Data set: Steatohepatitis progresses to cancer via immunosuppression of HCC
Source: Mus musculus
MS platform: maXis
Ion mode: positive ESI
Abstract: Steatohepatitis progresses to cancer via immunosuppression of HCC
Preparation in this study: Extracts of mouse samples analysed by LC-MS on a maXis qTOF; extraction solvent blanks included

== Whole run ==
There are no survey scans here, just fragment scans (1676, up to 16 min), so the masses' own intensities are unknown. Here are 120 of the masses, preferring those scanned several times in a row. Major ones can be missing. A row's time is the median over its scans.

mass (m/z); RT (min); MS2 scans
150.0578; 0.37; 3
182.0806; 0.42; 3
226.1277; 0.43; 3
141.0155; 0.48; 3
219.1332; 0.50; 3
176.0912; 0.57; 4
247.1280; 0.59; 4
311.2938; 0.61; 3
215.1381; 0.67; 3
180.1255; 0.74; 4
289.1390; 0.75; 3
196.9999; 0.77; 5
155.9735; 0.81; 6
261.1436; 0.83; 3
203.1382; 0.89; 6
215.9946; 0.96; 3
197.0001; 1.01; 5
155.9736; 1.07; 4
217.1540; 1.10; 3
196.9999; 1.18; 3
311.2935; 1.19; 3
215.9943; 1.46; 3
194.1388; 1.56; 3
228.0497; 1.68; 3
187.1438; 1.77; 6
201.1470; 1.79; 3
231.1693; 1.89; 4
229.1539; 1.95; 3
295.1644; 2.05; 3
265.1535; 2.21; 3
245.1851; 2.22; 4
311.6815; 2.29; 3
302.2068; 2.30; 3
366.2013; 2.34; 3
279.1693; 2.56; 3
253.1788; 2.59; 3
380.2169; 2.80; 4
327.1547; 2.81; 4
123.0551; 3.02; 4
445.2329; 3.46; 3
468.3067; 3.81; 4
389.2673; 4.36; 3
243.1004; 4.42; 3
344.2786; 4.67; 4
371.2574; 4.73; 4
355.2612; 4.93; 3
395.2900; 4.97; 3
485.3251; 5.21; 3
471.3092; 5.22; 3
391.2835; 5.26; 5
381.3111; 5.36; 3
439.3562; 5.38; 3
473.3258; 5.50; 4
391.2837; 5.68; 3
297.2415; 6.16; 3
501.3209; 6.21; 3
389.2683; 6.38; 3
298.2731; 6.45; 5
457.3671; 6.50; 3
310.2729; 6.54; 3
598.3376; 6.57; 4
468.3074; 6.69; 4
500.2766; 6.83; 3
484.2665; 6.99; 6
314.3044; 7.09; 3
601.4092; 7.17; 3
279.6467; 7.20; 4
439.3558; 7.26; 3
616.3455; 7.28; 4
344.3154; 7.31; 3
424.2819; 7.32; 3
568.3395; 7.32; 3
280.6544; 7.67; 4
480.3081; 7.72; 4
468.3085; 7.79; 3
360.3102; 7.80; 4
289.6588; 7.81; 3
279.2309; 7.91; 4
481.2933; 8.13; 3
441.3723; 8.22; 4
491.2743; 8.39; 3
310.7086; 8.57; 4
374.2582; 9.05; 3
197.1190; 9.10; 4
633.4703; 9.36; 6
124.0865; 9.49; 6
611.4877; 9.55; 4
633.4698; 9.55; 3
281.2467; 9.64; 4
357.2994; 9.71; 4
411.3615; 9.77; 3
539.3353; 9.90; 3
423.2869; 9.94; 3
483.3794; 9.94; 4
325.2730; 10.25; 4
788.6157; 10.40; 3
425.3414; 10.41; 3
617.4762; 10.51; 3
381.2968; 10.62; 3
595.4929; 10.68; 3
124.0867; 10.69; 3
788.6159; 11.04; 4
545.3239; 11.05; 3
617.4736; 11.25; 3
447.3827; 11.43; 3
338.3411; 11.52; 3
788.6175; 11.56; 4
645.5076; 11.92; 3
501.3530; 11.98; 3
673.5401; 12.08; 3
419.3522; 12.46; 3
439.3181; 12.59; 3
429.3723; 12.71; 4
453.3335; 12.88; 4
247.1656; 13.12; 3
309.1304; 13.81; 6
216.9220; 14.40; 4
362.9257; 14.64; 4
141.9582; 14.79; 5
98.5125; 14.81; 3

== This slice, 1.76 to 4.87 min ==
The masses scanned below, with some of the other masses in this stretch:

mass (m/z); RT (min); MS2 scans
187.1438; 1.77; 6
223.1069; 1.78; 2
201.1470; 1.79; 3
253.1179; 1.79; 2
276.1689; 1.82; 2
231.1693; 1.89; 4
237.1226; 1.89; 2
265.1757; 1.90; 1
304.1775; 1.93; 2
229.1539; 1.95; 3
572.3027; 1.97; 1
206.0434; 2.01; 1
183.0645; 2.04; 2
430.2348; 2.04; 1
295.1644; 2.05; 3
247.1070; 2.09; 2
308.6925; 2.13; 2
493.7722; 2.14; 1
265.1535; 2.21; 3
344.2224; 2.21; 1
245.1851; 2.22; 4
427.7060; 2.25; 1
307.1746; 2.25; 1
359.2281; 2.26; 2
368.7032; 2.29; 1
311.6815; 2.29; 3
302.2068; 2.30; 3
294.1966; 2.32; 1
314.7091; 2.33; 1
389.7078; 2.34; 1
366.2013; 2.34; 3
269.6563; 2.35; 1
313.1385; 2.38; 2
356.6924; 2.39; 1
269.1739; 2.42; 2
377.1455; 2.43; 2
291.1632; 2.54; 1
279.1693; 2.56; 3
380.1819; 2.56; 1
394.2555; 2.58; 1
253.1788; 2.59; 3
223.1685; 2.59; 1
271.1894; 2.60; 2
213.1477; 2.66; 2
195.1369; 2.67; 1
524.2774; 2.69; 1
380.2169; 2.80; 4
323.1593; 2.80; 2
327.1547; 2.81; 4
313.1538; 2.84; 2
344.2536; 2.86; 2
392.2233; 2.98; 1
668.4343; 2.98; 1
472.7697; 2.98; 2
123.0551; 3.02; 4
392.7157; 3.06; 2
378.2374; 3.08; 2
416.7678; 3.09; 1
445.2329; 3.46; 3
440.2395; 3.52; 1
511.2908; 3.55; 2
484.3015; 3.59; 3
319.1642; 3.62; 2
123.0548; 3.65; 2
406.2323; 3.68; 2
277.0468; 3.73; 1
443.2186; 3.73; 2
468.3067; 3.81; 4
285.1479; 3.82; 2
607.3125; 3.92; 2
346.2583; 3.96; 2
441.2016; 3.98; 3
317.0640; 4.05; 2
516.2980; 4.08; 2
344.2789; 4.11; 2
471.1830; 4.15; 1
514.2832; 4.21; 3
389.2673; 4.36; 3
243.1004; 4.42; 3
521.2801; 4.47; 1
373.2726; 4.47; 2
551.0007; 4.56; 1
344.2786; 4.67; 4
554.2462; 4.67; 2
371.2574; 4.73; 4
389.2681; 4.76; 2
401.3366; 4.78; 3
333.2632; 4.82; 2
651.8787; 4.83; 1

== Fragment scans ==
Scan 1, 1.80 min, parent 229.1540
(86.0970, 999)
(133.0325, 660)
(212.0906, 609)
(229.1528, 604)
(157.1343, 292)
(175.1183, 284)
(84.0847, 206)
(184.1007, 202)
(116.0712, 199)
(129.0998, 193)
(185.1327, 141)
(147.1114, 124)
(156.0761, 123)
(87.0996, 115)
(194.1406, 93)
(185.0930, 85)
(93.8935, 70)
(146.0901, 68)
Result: Composition C11H21N2O3+; not identified further. A better scan would help confirm this.

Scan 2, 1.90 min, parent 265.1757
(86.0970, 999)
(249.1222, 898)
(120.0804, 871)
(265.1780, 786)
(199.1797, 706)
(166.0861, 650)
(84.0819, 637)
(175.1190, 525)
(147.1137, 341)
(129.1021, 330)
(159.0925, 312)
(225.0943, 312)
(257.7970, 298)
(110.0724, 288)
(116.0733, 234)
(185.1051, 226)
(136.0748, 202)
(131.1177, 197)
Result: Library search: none. Formula: undetermined. Fragments with one fitting formula: 86.0970 C5H12N+. Often a marker: 86.0970 (leucine or isoleucine immonium); isomers are possible.

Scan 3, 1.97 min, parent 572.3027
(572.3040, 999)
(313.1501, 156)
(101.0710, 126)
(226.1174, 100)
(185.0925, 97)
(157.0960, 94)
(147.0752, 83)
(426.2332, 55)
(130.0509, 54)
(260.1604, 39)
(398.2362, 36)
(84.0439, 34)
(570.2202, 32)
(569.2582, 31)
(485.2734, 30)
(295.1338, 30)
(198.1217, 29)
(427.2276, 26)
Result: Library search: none. Formula: undetermined. Fragments with one fitting formula: 147.0752 C5H11N2O3+, 101.0710 C4H9N2O+, 84.0439 C4H6NO+. Often a marker: 84.0439 (glutamate or glutamine fragment); isomers are possible.

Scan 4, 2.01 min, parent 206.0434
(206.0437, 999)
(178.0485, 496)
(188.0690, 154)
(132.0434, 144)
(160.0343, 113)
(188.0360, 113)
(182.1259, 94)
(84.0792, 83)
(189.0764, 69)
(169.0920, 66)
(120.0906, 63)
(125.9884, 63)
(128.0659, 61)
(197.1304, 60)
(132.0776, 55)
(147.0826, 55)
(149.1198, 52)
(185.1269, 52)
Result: Best ion formula, uncertain: C10H8NO4+.

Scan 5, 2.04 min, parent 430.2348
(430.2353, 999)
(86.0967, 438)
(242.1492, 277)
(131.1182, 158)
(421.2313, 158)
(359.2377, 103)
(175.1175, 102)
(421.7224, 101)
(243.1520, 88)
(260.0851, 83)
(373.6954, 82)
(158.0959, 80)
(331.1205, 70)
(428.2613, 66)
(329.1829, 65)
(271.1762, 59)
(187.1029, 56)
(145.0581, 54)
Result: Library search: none. Formula: undetermined. Fragments with one fitting formula: 158.0959 C11H12N+, 131.1182 C6H15N2O+, 86.0967 C5H12N+. Often a marker: 86.0967 (leucine or isoleucine immonium); isomers are possible.

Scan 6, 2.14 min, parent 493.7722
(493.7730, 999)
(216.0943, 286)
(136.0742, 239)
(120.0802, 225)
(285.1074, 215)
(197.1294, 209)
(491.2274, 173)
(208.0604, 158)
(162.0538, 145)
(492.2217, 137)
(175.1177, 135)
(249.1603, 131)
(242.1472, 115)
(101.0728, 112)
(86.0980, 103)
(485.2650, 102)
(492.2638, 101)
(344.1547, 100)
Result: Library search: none. Formula: undetermined. Fragments with one fitting formula: 120.0802 C8H10N+. Often a marker: 120.0802 (phenylalanine immonium); isomers are possible.

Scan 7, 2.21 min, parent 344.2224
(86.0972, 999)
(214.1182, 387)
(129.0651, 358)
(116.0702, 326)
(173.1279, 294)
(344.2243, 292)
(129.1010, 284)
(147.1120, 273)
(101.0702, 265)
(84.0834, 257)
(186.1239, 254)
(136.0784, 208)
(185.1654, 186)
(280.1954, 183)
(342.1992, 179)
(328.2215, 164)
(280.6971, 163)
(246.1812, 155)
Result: Best ion formula, uncertain: C21H30NO3+. This spectrum alone may not be enough to confirm it. Some main peaks are unassigned, so the spectrum may be mixed.

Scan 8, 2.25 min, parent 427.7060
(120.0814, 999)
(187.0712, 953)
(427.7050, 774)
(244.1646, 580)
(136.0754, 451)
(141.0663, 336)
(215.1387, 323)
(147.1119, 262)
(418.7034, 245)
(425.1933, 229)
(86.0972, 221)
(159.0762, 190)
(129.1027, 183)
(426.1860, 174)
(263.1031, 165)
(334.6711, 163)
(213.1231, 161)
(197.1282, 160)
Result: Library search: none. Formula: undetermined. Fragments with one fitting formula: 147.1119 C6H15N2O2+, 129.1027 C6H13N2O+, 120.0814 C8H10N+, 86.0972 C5H12N+. Often a marker: 120.0814 (phenylalanine immonium), 86.0972 (leucine or isoleucine immonium); isomers are possible.

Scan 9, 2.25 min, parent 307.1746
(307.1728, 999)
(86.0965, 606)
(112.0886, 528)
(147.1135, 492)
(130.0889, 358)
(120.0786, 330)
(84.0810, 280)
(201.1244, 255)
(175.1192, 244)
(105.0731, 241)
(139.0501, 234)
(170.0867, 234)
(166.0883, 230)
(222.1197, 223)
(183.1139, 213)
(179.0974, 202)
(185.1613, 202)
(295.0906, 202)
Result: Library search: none. Formula: undetermined. Fragments with one fitting formula: 86.0965 C5H12N+, 84.0810 C5H10N+. Often a marker: 86.0965 (leucine or isoleucine immonium), 84.0810 (lysine or pipecolate immonium); isomers are possible.

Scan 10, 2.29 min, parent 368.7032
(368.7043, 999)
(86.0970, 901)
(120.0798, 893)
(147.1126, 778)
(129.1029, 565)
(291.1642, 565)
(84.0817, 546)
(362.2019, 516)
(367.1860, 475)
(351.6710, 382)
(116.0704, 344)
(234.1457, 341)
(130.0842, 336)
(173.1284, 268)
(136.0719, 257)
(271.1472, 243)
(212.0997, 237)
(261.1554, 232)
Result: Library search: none. Formula: undetermined. Fragments with one fitting formula: 129.1029 C6H13N2O+, 120.0798 C8H10N+, 116.0704 C5H10NO2+, 86.0970 C5H12N+. Often a marker: 120.0798 (phenylalanine immonium), 86.0970 (leucine or isoleucine immonium); isomers are possible.

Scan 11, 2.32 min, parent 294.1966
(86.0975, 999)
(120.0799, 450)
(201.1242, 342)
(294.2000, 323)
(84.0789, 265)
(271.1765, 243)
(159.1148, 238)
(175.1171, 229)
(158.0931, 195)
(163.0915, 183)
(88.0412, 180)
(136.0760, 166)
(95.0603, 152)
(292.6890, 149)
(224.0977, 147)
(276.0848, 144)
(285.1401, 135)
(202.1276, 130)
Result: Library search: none. Formula: undetermined. Fragments with one fitting formula: 120.0799 C8H10N+, 95.0603 C5H7N2+. Often a marker: 120.0799 (phenylalanine immonium); isomers are possible.

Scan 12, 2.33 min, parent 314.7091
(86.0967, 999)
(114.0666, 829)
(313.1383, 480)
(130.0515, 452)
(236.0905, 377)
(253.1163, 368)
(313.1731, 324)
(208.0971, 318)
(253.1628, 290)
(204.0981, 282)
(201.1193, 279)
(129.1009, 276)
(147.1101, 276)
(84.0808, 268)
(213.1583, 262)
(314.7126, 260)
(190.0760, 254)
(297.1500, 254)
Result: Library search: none. Formula: undetermined. Fragments with one fitting formula: 86.0967 C5H12N+, 84.0808 C5H10N+. Often a marker: 86.0967 (leucine or isoleucine immonium), 84.0808 (lysine or pipecolate immonium); isomers are possible.

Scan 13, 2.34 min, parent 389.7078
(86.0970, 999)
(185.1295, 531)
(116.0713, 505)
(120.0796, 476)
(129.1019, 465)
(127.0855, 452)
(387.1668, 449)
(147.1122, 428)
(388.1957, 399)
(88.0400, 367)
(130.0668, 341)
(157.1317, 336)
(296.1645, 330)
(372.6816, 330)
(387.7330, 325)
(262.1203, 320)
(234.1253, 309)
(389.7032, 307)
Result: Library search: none. Formula: undetermined. Precursor loses NH3 to 372.6816. Fragments with one fitting formula: 147.1122 C6H15N2O2+, 116.0713 C5H10NO2+, 88.0400 C3H6NO2+, 86.0970 C5H12N+. Often a marker: 86.0970 (leucine or isoleucine immonium); isomers are possible.

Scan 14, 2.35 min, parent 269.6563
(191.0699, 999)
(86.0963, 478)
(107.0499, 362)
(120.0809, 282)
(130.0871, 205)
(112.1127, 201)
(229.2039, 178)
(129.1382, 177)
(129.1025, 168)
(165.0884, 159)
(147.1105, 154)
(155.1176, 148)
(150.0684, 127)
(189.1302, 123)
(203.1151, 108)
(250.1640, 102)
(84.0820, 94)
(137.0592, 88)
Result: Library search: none. Formula: undetermined.

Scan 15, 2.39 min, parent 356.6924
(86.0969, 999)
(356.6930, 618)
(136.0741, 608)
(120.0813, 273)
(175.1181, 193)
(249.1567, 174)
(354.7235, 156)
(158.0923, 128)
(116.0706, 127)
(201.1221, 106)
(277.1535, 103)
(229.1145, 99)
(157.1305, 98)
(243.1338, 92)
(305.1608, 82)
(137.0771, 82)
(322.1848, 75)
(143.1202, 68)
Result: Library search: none. Formula: undetermined. Fragments with one fitting formula: 120.0813 C8H10N+, 116.0706 C5H10NO2+, 86.0969 C5H12N+. Often a marker: 120.0813 (phenylalanine immonium), 86.0969 (leucine or isoleucine immonium); isomers are possible.

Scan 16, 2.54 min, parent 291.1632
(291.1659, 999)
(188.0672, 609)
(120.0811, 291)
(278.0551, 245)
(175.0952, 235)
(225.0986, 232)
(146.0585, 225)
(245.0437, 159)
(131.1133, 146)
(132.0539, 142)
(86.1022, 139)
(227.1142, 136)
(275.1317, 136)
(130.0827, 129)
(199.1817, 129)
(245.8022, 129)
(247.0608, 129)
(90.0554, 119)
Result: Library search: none. Formula: undetermined. Fragments with one fitting formula: 120.0811 C8H10N+, 90.0554 C3H8NO2+. Often a marker: 120.0811 (phenylalanine immonium); isomers are possible.

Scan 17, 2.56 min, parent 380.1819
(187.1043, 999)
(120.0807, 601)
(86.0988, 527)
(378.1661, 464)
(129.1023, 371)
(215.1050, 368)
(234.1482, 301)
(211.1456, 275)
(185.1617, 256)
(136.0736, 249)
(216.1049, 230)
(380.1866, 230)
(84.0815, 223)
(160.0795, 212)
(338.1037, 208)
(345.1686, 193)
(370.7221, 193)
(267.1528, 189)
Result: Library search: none. Formula: undetermined. Fragments with one fitting formula: 129.1023 C6H13N2O+, 120.0807 C8H10N+, 84.0815 C5H10N+. Often a marker: 120.0807 (phenylalanine immonium), 84.0815 (lysine or pipecolate immonium); isomers are possible.

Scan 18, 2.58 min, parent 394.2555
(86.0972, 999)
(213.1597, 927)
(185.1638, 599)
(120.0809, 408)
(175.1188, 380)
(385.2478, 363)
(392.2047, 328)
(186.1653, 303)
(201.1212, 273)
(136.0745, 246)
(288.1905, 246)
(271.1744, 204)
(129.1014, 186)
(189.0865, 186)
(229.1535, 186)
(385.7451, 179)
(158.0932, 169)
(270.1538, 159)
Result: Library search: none. Formula: undetermined. Fragments with one fitting formula: 120.0809 C8H10N+, 86.0972 C5H12N+. Often a marker: 120.0809 (phenylalanine immonium), 86.0972 (leucine or isoleucine immonium); isomers are possible.

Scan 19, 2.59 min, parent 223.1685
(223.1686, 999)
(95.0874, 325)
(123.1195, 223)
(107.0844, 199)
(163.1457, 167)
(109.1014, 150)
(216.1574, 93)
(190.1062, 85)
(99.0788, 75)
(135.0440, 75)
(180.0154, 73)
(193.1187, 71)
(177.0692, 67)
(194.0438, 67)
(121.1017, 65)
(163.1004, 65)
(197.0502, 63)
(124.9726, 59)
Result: Best ion formula, uncertain: C14H23O2+.

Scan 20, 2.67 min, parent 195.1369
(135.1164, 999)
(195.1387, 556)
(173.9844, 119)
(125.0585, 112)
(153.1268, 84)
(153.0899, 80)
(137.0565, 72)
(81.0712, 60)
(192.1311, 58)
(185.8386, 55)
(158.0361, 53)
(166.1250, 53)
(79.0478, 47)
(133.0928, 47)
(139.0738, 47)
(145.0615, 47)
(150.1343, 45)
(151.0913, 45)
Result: C12H19O2+; most likely C12H18O2 as [M+H]+. No structure assigned. Estimated probability 0.79.
Candidates for C12H18O2 [M+H]+, with the chance of each:
33% C=C(C)C1CC=C(C)C(OC(C)=O)C1
16% [(1R)-2,6,6-trimethylcyclohepta-2,4-dien-1-yl] acetate, CC(=O)OC1CC(C)(C)C=CC=C1C
13% (2-methyl-5-prop-1-en-2-ylcyclohexen-1-yl) acetate, C=C(C)C1CCC(C)=C(OC(C)=O)C1
7% (4-prop-1-en-2-ylcyclohexen-1-yl)methyl acetate, C=C(C)C1CC=C(COC(C)=O)CC1
31% other
Fragment ions:
195.1387 C12H19O2+ precursor
153.1268 C10H17O+ loss of C2H2O
153.0899 C9H13O2+ loss of C3H6
135.1164 C10H15+ loss of C2H4O2
125.0585 C7H9O2+ loss of C5H10

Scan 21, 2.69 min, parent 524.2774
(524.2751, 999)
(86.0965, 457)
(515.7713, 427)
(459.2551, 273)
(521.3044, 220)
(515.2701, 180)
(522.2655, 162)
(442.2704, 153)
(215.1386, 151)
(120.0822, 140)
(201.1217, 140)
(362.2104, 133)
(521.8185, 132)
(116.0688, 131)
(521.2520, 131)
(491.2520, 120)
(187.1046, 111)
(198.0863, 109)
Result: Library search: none. Formula: undetermined. Fragments with one fitting formula: 86.0965 C5H12N+. Often a marker: 86.0965 (leucine or isoleucine immonium); isomers are possible.

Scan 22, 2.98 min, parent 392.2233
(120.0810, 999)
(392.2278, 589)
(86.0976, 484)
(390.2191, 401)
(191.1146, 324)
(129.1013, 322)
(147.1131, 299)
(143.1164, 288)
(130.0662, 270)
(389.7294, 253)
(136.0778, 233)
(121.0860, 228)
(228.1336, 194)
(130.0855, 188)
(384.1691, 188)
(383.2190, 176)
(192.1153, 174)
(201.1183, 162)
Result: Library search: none. Formula: undetermined. Fragments with one fitting formula: 120.0810 C8H10N+. Often a marker: 120.0810 (phenylalanine immonium); isomers are possible.

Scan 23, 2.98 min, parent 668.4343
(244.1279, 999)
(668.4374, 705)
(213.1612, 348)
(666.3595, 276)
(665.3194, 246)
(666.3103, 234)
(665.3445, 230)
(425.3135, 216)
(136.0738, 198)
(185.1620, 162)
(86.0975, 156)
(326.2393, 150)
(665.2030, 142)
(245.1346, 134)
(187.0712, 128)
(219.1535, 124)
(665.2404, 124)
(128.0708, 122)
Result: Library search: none. Formula: undetermined. Fragments with one fitting formula: 128.0708 C6H10NO2+.

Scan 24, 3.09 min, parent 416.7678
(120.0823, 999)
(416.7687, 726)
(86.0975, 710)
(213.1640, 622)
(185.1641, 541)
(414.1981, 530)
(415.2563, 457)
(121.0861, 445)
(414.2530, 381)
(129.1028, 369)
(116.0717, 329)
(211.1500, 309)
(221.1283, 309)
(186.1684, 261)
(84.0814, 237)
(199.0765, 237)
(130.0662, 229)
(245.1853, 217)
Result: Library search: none. Formula: undetermined. Fragments with one fitting formula: 129.1028 C6H13N2O+, 84.0814 C5H10N+. Often a marker: 84.0814 (lysine or pipecolate immonium); isomers are possible.

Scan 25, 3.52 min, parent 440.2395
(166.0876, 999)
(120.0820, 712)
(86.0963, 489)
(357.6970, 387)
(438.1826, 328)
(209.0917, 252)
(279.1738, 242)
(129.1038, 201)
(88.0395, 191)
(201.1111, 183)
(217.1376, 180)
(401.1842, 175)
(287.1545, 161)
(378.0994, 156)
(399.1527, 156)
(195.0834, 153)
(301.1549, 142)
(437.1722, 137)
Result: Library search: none. Formula: undetermined. Fragments with one fitting formula: 88.0395 C3H6NO2+, 86.0963 C5H12N+. Often a marker: 86.0963 (leucine or isoleucine immonium); isomers are possible.

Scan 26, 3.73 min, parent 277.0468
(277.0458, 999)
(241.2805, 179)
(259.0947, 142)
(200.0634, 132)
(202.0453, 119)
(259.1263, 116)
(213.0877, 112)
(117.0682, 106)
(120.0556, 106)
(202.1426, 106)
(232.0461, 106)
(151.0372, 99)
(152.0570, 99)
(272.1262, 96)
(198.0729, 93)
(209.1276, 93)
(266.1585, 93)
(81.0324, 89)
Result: Composition C15H10NaO4+; not identified further. This ion alone may not settle the call.

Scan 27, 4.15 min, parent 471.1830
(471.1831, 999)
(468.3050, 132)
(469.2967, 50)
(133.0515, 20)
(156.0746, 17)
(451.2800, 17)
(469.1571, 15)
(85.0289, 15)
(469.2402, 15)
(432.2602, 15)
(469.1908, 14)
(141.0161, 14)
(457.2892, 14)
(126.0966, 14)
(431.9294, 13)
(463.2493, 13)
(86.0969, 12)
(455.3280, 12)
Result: Best ion formula, uncertain: C20H32NaO11+. This ion alone may not settle the call.

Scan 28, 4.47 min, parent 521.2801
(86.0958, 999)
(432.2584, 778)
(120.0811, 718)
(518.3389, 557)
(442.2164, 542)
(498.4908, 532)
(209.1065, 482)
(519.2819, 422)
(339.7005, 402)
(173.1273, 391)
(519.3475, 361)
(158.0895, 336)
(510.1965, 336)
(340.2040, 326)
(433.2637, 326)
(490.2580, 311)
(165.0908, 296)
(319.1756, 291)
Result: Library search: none. Formula: undetermined. Fragments with one fitting formula: 120.0811 C8H10N+, 86.0958 C5H12N+. Often a marker: 120.0811 (phenylalanine immonium), 86.0958 (leucine or isoleucine immonium); isomers are possible.

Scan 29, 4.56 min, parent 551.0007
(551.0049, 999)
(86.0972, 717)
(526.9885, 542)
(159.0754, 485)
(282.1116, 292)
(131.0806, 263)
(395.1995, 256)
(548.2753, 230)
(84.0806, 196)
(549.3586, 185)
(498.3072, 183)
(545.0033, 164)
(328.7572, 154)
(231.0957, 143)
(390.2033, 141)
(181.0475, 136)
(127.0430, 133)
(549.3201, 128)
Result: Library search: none. Formula: undetermined. Fragments with one fitting formula: 159.0754 C6H11N2O3+, 131.0806 C5H11N2O2+, 86.0972 C5H12N+, 84.0806 C5H10N+. Often a marker: 86.0972 (leucine or isoleucine immonium), 84.0806 (lysine or pipecolate immonium); isomers are possible.

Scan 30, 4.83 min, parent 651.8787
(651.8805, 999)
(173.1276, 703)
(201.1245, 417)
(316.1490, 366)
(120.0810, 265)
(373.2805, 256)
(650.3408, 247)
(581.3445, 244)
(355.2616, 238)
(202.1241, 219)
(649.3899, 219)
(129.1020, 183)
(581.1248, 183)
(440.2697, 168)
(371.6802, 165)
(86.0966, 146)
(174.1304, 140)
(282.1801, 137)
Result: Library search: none. Formula: undetermined. Fragments with one fitting formula: 120.0810 C8H10N+, 86.0966 C5H12N+. Often a marker: 120.0810 (phenylalanine immonium), 86.0966 (leucine or isoleucine immonium); isomers are possible.

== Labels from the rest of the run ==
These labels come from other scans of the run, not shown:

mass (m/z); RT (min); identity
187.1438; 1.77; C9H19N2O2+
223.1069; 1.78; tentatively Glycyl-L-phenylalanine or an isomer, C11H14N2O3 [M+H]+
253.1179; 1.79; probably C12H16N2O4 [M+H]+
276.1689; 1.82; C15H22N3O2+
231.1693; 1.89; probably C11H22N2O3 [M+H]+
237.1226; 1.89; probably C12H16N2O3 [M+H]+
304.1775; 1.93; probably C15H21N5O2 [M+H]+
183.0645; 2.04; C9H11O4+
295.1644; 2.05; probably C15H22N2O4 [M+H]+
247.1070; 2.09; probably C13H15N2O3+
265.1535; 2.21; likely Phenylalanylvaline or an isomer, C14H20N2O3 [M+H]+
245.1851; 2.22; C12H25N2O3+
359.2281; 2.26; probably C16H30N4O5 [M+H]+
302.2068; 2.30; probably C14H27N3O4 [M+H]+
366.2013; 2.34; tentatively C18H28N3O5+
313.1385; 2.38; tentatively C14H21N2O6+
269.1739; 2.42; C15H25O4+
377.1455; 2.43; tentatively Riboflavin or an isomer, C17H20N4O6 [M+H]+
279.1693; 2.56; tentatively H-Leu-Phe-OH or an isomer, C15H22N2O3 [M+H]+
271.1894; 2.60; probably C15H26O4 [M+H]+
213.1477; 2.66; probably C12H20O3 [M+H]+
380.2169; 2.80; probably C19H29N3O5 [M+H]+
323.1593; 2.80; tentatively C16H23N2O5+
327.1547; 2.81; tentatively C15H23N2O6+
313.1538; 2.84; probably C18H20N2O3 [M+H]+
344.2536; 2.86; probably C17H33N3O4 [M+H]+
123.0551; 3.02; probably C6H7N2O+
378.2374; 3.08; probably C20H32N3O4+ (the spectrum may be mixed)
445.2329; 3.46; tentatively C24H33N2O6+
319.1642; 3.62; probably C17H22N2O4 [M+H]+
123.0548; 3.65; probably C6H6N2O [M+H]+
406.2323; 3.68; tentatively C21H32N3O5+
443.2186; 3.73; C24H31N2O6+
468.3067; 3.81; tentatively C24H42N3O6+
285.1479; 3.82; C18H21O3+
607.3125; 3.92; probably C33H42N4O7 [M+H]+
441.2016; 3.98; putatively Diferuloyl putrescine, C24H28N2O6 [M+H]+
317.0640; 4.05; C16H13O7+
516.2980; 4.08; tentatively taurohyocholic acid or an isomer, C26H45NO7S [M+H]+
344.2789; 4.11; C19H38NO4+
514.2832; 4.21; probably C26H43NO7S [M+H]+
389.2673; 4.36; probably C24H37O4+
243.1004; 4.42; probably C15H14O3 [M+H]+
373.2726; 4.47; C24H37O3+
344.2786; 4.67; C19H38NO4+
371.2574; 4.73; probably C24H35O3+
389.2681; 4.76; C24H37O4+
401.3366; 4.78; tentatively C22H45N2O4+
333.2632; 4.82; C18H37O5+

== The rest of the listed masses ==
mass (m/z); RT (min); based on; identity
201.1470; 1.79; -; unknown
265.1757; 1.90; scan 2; unknown
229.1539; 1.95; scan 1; probably C11H21N2O3+
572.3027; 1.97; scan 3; unknown
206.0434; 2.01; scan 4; tentatively C10H8NO4+
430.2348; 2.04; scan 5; unknown
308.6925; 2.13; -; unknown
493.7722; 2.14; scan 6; unknown
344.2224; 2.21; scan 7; tentatively C21H30NO3+ (the spectrum may be mixed)
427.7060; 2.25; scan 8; unknown
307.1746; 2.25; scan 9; unknown
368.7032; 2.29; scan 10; unknown
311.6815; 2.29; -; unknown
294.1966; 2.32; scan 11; unknown
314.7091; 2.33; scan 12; unknown
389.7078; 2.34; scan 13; unknown
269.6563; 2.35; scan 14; unknown
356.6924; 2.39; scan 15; unknown
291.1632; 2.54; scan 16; unknown
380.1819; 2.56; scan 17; unknown
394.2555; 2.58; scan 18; unknown
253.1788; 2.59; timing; probably [M+H-H2O]+ of the molecule that gives 271.1894 (C15H26O4)
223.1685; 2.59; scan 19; tentatively C14H23O2+
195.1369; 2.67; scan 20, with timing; probably [M+H-H2O]+ of the molecule that gives 213.1477 (C12H20O3)
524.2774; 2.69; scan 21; unknown
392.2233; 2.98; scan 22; unknown
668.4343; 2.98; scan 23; unknown
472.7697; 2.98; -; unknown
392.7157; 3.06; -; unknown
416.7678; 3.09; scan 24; unknown
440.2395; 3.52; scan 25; unknown
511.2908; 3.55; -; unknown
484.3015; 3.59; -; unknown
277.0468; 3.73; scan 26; probably C15H10NaO4+
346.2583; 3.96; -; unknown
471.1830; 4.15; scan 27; tentatively C20H32NaO11+
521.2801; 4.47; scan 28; unknown
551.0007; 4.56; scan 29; unknown
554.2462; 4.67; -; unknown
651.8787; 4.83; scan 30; unknown

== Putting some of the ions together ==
- At 2.60 min, 2 masses probably come from one molecule, C15H26O4: 271.1894 [M+H]+ and 253.1788 [M+H-H2O]+.
- At 2.66 min, 2 masses probably come from one molecule, C12H20O3: 213.1477 [M+H]+ and 195.1369 [M+H-H2O]+.